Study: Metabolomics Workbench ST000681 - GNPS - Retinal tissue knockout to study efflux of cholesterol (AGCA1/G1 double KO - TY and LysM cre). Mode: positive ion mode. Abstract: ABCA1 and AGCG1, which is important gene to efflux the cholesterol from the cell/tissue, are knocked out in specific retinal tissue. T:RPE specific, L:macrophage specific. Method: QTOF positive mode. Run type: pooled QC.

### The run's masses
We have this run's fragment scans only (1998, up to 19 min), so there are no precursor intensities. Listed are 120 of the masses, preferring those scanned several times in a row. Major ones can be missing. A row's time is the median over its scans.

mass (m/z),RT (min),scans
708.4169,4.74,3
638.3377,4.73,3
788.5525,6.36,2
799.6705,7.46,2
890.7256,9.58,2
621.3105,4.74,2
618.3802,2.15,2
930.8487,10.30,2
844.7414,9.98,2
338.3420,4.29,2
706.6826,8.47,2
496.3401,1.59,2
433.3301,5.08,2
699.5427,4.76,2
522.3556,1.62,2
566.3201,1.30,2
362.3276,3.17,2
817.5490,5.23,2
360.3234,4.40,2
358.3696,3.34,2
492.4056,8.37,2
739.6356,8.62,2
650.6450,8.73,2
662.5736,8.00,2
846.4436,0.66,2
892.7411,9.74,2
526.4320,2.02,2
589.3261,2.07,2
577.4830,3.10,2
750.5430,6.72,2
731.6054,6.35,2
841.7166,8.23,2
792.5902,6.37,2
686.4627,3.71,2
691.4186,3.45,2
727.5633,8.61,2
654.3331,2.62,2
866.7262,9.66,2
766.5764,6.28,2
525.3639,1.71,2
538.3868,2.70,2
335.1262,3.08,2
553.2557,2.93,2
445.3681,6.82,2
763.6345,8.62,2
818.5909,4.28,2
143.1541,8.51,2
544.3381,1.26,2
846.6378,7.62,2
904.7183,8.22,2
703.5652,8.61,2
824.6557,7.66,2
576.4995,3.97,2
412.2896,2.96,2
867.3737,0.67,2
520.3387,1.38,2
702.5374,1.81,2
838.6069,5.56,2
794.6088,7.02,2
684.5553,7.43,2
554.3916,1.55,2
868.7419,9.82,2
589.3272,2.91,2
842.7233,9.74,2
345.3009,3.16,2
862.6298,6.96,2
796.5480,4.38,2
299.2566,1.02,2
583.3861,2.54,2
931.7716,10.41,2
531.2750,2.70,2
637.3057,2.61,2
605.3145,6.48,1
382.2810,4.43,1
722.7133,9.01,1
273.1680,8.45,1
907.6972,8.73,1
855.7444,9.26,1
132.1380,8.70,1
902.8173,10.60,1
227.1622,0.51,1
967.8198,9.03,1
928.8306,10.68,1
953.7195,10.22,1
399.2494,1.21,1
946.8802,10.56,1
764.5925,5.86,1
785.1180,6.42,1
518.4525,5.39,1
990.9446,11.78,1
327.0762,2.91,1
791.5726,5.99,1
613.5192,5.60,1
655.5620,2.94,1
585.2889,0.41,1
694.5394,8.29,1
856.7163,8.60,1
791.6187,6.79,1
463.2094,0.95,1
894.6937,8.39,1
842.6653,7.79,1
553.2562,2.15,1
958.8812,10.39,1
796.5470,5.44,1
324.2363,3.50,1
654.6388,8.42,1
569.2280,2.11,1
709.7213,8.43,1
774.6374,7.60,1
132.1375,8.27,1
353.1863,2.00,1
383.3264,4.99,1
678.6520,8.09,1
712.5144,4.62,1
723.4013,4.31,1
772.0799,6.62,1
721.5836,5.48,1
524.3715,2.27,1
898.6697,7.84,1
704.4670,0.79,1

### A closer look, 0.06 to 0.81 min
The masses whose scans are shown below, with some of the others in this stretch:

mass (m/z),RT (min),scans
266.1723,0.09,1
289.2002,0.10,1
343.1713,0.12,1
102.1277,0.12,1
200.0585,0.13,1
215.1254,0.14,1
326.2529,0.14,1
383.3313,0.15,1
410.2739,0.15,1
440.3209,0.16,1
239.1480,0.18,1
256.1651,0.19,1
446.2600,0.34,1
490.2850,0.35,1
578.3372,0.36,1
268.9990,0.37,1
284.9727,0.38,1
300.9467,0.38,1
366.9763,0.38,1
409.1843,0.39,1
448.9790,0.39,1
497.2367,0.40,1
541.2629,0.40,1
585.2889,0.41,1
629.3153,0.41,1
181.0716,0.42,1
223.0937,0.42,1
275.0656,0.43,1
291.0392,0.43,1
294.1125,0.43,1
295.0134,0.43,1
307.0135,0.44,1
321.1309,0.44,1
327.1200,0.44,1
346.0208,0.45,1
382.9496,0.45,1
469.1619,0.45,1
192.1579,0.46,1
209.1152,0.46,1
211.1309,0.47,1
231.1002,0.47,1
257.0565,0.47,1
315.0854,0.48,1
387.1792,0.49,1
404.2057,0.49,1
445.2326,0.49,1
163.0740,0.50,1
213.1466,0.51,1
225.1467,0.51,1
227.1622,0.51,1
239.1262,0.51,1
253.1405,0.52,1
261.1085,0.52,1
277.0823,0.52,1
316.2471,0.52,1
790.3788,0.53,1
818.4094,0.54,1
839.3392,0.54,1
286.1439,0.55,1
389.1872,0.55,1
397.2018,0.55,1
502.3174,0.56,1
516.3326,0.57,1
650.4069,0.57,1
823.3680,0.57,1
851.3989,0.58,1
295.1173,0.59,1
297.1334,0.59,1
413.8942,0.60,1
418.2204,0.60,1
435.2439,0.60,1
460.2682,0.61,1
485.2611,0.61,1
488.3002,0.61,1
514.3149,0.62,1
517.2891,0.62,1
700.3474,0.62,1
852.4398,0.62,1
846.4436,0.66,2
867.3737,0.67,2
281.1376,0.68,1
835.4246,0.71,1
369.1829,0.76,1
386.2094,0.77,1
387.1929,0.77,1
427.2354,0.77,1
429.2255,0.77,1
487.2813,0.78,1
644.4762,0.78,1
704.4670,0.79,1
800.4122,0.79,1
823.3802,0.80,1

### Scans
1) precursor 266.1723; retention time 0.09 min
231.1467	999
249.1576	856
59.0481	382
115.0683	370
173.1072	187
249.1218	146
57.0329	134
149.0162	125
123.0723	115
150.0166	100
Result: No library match. No formula scored well. Low-mass fragments fit 59.0481 C3H7O+, 57.0329 C3H5O+.

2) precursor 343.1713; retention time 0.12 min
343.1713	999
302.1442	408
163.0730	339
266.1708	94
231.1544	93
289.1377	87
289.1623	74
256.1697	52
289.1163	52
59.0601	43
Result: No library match. No formula scored well. Neutral losses: 3 H2O to 289.1377. Low-mass fragments fit 59.0601 C2H7N2+.

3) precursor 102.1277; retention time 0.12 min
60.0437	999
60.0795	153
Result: C6H16N+; most likely C6H15N as [M+H]+. No structure assigned. Some main peaks are unassigned, so the spectrum may be mixed.

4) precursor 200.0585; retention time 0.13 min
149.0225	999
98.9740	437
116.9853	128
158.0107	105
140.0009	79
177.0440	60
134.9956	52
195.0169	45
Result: Reads as calcium adduct ion (CaC7H14NO3+). A better scan would help confirm this.

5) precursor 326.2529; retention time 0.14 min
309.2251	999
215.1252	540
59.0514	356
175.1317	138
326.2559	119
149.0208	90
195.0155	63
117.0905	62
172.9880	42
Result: C15H36NO6+; most likely C15H32O6 as [M+NH4]+. No structure assigned. A better scan would help confirm this.
Assigned peaks:
117.0905: C6H13O2+
175.1317: C9H19O3+
309.2251: C15H33O6+ (loss of NH3)
326.2559: C15H36NO6+ precursor
Candidates for C15H32O6 [M+NH4]+, with the chance of each:
PPG (5), CC(O)COC(C)COC(C)COC(C)COC(C)CO 0.11
OCCCOCCCOCCCOCCCOCCCO 0.10
CC(O)COCC(C)OC(C)COCC(C)OC(C)CO 0.03
something else 0.76

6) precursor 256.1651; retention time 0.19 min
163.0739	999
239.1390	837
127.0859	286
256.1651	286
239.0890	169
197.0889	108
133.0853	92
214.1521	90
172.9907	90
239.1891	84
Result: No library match. Tentative formulas, best first: C12H22N3O3+ 0.65. If right, neutral C12H21N3O3, [M+H]+. If C12H22N3O3+: assigned product ions: 239.1390 C12H19N2O3+, 127.0859 C6H11N2O+. Neutral losses: NH3 to 239.1390.

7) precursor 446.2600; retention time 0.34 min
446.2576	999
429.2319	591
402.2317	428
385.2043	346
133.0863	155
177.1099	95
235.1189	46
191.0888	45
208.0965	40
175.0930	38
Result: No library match. No formula scored well. Neutral losses: NH3 to 429.2319. Low-mass fragments fit 133.0863 C6H13O3+. Commonly read as 133.0863 (polyethylene glycol unit), though other structures fit.

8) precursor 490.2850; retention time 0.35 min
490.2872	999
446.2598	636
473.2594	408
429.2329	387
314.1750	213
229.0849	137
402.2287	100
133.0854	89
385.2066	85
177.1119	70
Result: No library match. No formula scored well. Neutral losses: NH3 to 473.2594.

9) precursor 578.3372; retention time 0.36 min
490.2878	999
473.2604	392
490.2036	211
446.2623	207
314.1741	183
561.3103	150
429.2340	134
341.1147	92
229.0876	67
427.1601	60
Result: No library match. No formula scored well. Neutral losses: NH3 to 561.3103.

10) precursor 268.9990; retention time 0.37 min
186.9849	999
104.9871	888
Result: Reads as salt cluster ion (C6H9O6Na4+). A better scan would help confirm this.

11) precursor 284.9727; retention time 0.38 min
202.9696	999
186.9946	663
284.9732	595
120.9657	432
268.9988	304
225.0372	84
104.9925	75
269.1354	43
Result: Reads as salt cluster ion (C6H9O6Na3K+).

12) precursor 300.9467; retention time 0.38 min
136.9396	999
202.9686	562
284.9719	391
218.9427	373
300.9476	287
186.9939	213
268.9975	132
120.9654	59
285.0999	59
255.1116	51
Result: Reads as inorganic or metal-containing ion.

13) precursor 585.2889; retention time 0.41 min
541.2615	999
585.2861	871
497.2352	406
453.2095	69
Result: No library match. Tentative formulas, best first: C27H46NaO12+ 0.29.

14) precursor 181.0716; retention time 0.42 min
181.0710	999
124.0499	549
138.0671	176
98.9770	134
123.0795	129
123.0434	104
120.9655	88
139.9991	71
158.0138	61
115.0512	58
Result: C7H9N4O2+; most likely C7H8N4O2 as [M+H]+. No structure assigned. Class: Imidazopyrimidines.
Assigned peaks:
115.0512: C4H7N2O2+ (loss of C3H2N2)
123.0795: C6H9N3+•
124.0499: C5H6N3O+ (loss of C2H3NO)
138.0671: C6H8N3O+ (loss of HNCO)
181.0710: C7H9N4O2+ precursor
Candidates for C7H8N4O2 [M+H]+, with the chance of each:
Theophylline, Cn1c(=O)c2[nH]cnc2n(C)c1=O 0.42
Paraxanthine, Cn1c(O)nc2ncn(C)c2c1=O 0.17
Theobromine, Cn1cnc2c1c(=O)[nH]c(=O)n2C 0.04
3,7-dimethyl-9H-purine-6,8-dione, Cn1cnc(=O)c2c1[nH]c(=O)n2C 0.03
something else 0.34

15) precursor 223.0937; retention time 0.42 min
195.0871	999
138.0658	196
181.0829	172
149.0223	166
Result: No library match. No formula scored well. Neutral losses: C2H2O to 181.0829.

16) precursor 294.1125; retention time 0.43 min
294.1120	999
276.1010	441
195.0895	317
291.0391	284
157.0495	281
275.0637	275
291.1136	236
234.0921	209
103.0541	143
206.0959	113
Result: Best ion formula, uncertain: C18H16NO3+. A better scan would help confirm this.

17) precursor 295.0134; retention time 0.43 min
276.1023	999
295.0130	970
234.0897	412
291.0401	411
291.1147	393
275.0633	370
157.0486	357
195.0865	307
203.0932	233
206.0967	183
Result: Reads as inorganic or metal-containing ion. A better scan would help confirm this.

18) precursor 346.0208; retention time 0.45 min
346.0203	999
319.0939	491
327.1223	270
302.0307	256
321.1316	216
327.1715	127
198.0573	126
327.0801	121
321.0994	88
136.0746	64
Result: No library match. No formula scored well. Neutral losses: CO2 to 302.0307.

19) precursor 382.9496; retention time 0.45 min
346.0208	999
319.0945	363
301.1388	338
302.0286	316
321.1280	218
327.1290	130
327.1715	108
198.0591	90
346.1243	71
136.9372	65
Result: Reads as inorganic or metal-containing ion. A better scan would help confirm this.

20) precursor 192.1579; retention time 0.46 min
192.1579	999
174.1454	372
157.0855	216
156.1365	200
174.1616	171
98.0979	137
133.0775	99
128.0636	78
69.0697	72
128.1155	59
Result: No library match. No formula scored well. Neutral losses: 2 H2O to 156.1365.

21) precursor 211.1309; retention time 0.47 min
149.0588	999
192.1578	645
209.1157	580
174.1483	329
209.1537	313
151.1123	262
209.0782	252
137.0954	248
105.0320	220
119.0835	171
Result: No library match. No formula scored well.

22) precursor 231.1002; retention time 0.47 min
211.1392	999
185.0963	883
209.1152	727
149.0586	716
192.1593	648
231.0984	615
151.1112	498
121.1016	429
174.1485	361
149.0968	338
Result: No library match. No formula scored well. Low-mass fragments fit 149.0968 C10H13O+, 121.1016 C9H13+.

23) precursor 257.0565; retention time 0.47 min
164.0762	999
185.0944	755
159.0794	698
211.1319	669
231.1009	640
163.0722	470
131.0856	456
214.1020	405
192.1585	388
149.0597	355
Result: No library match. No formula scored well. Neutral losses: H3PO4 to 159.0794. Low-mass fragments fit 131.0856 C10H11+.

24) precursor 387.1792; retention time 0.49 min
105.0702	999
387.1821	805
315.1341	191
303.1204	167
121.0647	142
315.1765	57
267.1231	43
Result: Tentatively Cc1ccc(C2OC3COC(c4ccc(C)cc4)OC3C(C(O)CO)O2)cc1 (C22H26O6, [M+H]+).
Assigned peaks:
105.0702: C8H9+
121.0647: C8H9O+
267.1231: C14H19O5+
303.1204: C17H19O5+ (loss of C5H8O)
387.1821: C22H27O6+ precursor
Candidates for C22H26O6 [M+H]+, with the chance of each:
Cc1ccc(C2OC3COC(c4ccc(C)cc4)OC3C(C(O)CO)O2)cc1 0.60
Cc1ccccc1C1OC2COC(c3ccccc3C)OC2C(C(O)CO)O1 0.03
something else 0.37

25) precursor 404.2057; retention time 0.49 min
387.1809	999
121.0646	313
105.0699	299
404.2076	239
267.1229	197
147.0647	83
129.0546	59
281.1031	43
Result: Comes out with scan 24, and together they fit one molecule, C22H26O6, as [M+H]+ there and [M+NH4]+ here. So this ion is probably C22H30NO6+.
Assigned peaks:
105.0699: C8H9+
121.0646: C8H9O+
129.0546: C6H9O3+
147.0647: C6H11O4+
267.1229: C14H19O5+
281.1031: C14H17O6+
387.1809: C22H27O6+ (loss of NH3)
404.2076: C22H30NO6+ precursor
Candidates for C22H26O6 [M+NH4]+, with the chance of each:
Cc1ccc(C2OC3COC(c4ccc(C)cc4)OC3C(C(O)CO)O2)cc1 0.47
Cc1cccc(C2OC3COC(c4cccc(C)c4)OC3C(C(O)CO)O2)c1 0.06
Cc1ccccc1C1OC2COC(c3ccccc3C)OC2C(C(O)CO)O1 0.05
Cc1ccc(C2OCC(C3OC(c4ccc(C)cc4)OC3C(O)CO)O2)cc1 0.04
something else 0.38

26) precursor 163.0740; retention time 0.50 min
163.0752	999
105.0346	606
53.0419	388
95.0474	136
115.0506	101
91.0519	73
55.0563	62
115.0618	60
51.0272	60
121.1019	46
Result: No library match. No formula scored well.

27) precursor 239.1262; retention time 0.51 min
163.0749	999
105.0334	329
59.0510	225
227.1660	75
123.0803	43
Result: C13H19O4+; most likely C13H18O4 as [M+H]+. No structure assigned.
Assigned peaks:
105.0334: C7H5O+
123.0803: C8H11O+
163.0749: C10H11O2+ (loss of C3H8O2)
Candidates for C13H18O4 [M+H]+, with the chance of each:
1-(2-hydroxypropoxy)propan-2-yl benzoate, CC(O)COCC(C)OC(=O)c1ccccc1 0.13
1-(1-hydroxypropan-2-yloxy)propan-2-yl benzoate, CC(CO)OCC(C)OC(=O)c1ccccc1 0.05
2-(2-hydroxypropoxy)propyl benzoate, CC(O)COC(C)COC(=O)c1ccccc1 0.03
3-(3-hydroxypropoxy)propyl benzoate, O=C(OCCCOCCCO)c1ccccc1 0.03
something else 0.76

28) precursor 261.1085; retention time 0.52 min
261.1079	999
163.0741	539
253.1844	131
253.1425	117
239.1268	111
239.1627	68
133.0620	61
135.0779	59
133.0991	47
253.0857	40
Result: Elutes with scan 27, and together they fit one molecule, C13H18O4, as [M+H]+ there and [M+Na]+ here. That would make the ion C13H18NaO4+.
Assigned peaks:
133.0620: C7H10NaO+
135.0779: C7H12NaO+
163.0741: C10H11O2+ (loss of C3H7NaO2)
261.1079: C13H18NaO4+ precursor

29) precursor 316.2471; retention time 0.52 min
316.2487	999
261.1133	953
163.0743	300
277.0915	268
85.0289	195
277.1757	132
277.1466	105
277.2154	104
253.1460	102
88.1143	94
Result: Best ion formula, uncertain: C17H34NO4+. This spectrum alone may not be enough to confirm it.

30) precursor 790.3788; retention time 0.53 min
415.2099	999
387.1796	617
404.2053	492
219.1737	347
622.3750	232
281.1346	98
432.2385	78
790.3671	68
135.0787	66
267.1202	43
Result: Appears at about the same time as scan 24, and together they fit one molecule, C22H26O6, as [M+H]+ there and [2M+NH4]+ here. So this ion is probably C44H56NO12+.
Assigned peaks:
219.1737: C15H23O+
387.1796: C22H27O6+
404.2053: C22H30NO6+
415.2099: C24H31O6+
432.2385: C24H34NO6+
622.3750: C37H52NO7+

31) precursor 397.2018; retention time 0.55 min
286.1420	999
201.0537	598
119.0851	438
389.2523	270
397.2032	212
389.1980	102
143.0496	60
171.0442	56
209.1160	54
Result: The ion is C24H29O5+. A better scan would help confirm this. Some main peaks are unassigned, so the spectrum may be mixed.

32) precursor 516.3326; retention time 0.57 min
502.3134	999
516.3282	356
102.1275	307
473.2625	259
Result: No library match. Tentative formulas, best first: C30H46NO6+ 0.35. Low-mass fragments fit 102.1275 C6H16N+.

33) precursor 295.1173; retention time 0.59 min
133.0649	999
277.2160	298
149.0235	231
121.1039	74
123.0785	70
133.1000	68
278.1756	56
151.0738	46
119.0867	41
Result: Best ion formula, uncertain: C15H19O6+. A better scan would help confirm this.
Assigned peaks:
133.0649: C9H9O+
133.1000: C10H13+
149.0235: C8H5O3+

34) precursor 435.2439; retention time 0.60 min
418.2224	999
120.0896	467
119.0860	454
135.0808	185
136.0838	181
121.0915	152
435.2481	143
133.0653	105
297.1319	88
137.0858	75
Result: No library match. No formula scored well. Low-mass fragments fit 135.0808 C9H11O+, 119.0860 C9H11+.

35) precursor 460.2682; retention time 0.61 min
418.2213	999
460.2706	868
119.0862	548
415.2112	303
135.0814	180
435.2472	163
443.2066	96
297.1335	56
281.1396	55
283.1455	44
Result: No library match. No formula scored well. Neutral losses: C3H6 to 418.2213, C2H7N to 415.2112. Low-mass fragments fit 135.0814 C9H11O+, 119.0862 C9H11+.

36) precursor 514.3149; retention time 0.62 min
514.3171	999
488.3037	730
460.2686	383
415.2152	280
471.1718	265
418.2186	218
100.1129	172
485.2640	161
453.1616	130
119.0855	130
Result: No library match. No formula scored well. Low-mass fragments fit 119.0855 C9H11+, 100.1129 C6H14N+.

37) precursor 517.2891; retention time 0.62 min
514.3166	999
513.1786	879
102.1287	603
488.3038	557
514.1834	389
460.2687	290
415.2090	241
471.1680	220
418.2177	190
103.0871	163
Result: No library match. No formula scored well. Low-mass fragments fit 103.0871 C4H11N2O+, 102.1287 C6H16N+.

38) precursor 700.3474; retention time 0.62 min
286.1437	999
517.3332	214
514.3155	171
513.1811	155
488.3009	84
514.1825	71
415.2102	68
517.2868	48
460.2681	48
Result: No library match. Tentative formulas, best first: C34H55NO12P+ 0.18; C41H50NO9+ 0.12.

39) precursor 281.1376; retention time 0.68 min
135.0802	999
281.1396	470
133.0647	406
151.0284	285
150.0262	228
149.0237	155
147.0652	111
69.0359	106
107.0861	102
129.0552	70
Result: C15H21O5+; most likely C15H20O5 as [M+H]+. No structure assigned.
Assigned peaks:
107.0861: C8H11+
129.0552: C6H9O3+
133.0647: C9H9O+
135.0802: C9H11O+
147.0652: C6H11O4+
149.0237: C8H5O3+
281.1396: C15H21O5+ precursor

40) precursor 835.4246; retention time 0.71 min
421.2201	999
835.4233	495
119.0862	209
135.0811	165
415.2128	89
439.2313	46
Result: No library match. No formula scored well. Low-mass fragments fit 135.0811 C9H11O+, 119.0862 C9H11+.

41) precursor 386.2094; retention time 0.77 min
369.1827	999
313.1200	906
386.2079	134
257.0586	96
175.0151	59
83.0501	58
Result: Best ion formula, uncertain: C19H33NO5P+.
Assigned peaks:
83.0501: C5H7O+
175.0151: C6H8O4P+
257.0586: C11H14O5P+
313.1200: C15H22O5P+ (loss of C4H11N)
369.1827: C19H30O5P+ (loss of NH3)
386.2079: C19H33NO5P+ precursor

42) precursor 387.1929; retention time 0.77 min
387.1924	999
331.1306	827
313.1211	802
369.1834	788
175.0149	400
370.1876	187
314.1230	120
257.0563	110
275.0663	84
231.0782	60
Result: Best ion formula, uncertain: C21H27N2O5+. This ion alone may not settle the call.

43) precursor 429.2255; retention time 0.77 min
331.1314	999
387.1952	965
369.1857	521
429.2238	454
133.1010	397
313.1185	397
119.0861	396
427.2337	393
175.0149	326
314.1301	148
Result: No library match. No formula scored well. Low-mass fragments fit 133.1010 C10H13+, 119.0861 C9H11+.

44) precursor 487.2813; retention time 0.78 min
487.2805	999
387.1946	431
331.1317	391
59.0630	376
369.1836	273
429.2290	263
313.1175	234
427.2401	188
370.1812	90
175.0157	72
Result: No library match. No formula scored well.

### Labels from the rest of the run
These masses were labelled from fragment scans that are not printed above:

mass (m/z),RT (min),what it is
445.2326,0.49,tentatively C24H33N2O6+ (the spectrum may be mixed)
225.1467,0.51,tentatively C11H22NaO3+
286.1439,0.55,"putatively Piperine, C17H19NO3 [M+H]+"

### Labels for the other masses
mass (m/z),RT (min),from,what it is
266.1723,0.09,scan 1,unknown
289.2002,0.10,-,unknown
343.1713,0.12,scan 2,unknown
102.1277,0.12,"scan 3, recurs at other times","probably C6H15N [M+H]+ (the spectrum may be mixed) (perhaps background, or a peak's tail)"
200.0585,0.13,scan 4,probably a calcium adduct ion
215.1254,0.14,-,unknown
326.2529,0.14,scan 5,probably C15H32O6 [M+NH4]+
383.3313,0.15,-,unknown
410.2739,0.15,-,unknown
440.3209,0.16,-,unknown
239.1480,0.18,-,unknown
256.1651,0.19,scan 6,unknown
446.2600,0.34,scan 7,unknown
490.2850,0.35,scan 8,unknown
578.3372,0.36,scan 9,unknown
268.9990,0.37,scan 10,probably a salt cluster ion
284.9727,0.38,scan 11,probably a salt cluster ion
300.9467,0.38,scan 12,probably an inorganic or metal-containing ion
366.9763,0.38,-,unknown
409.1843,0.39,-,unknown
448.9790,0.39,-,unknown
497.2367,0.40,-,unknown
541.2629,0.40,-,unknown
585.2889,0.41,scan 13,unknown
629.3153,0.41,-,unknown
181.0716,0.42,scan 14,probably C7H8N4O2 [M+H]+
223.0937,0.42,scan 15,unknown
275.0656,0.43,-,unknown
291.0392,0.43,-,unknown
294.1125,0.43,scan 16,tentatively C18H16NO3+
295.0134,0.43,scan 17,probably an inorganic or metal-containing ion
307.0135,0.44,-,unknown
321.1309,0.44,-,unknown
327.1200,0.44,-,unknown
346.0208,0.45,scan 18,unknown
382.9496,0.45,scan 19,probably an inorganic or metal-containing ion
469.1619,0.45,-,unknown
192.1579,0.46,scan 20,unknown
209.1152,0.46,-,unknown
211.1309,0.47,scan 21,unknown
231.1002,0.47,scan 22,unknown
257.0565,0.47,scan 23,unknown
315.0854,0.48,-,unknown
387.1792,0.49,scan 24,"tentatively Cc1ccc(C2OC3COC(c4ccc(C)cc4)OC3C(C(O)CO)O2)cc1, C22H26O6 [M+H]+"
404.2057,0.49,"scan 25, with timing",probably [M+NH4]+ of the molecule that gives 387.1792 (C22H26O6)
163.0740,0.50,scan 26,unknown
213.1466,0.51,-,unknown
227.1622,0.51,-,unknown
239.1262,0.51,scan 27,probably C13H18O4 [M+H]+
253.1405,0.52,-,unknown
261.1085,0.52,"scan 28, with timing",probably [M+Na]+ of the molecule that gives 239.1262 (C13H18O4)
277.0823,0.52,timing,probably [M+K]+ of the molecule that gives 239.1262 (C13H18O4)
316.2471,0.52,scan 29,tentatively C17H34NO4+
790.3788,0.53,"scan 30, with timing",probably [2M+NH4]+ of the molecule that gives 387.1792 (C22H26O6)
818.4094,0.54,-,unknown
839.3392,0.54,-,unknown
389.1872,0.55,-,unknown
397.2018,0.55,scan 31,probably C24H29O5+ (the spectrum may be mixed)
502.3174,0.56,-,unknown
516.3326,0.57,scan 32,unknown
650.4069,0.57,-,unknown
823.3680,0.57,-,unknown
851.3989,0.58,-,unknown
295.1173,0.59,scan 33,tentatively C15H19O6+
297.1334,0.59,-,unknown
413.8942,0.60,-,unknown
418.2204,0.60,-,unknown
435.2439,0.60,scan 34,unknown
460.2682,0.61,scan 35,unknown
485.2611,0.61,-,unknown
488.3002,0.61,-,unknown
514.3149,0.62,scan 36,unknown
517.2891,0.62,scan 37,unknown
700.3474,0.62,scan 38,unknown
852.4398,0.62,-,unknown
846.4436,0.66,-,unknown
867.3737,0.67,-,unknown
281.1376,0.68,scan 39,probably C15H20O5 [M+H]+
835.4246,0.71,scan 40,unknown
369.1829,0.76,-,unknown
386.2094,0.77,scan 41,tentatively C19H33NO5P+
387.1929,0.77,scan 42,tentatively C21H27N2O5+
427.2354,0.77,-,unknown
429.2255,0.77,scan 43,unknown
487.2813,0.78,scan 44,unknown
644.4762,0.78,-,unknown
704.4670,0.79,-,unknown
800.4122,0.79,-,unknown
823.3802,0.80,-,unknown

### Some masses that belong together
- At 0.49 min, 3 masses probably come from one molecule, tentatively Cc1ccc(C2OC3COC(c4ccc(C)cc4)OC3C(C(O)CO)O2)cc1 (C22H26O6): 387.1792 [M+H]+, 404.2057 [M+NH4]+ and 790.3788 [2M+NH4]+.
- At 0.51 min, 3 masses probably come from one molecule, C13H18O4: 239.1262 [M+H]+, 261.1085 [M+Na]+ and 277.0823 [M+K]+.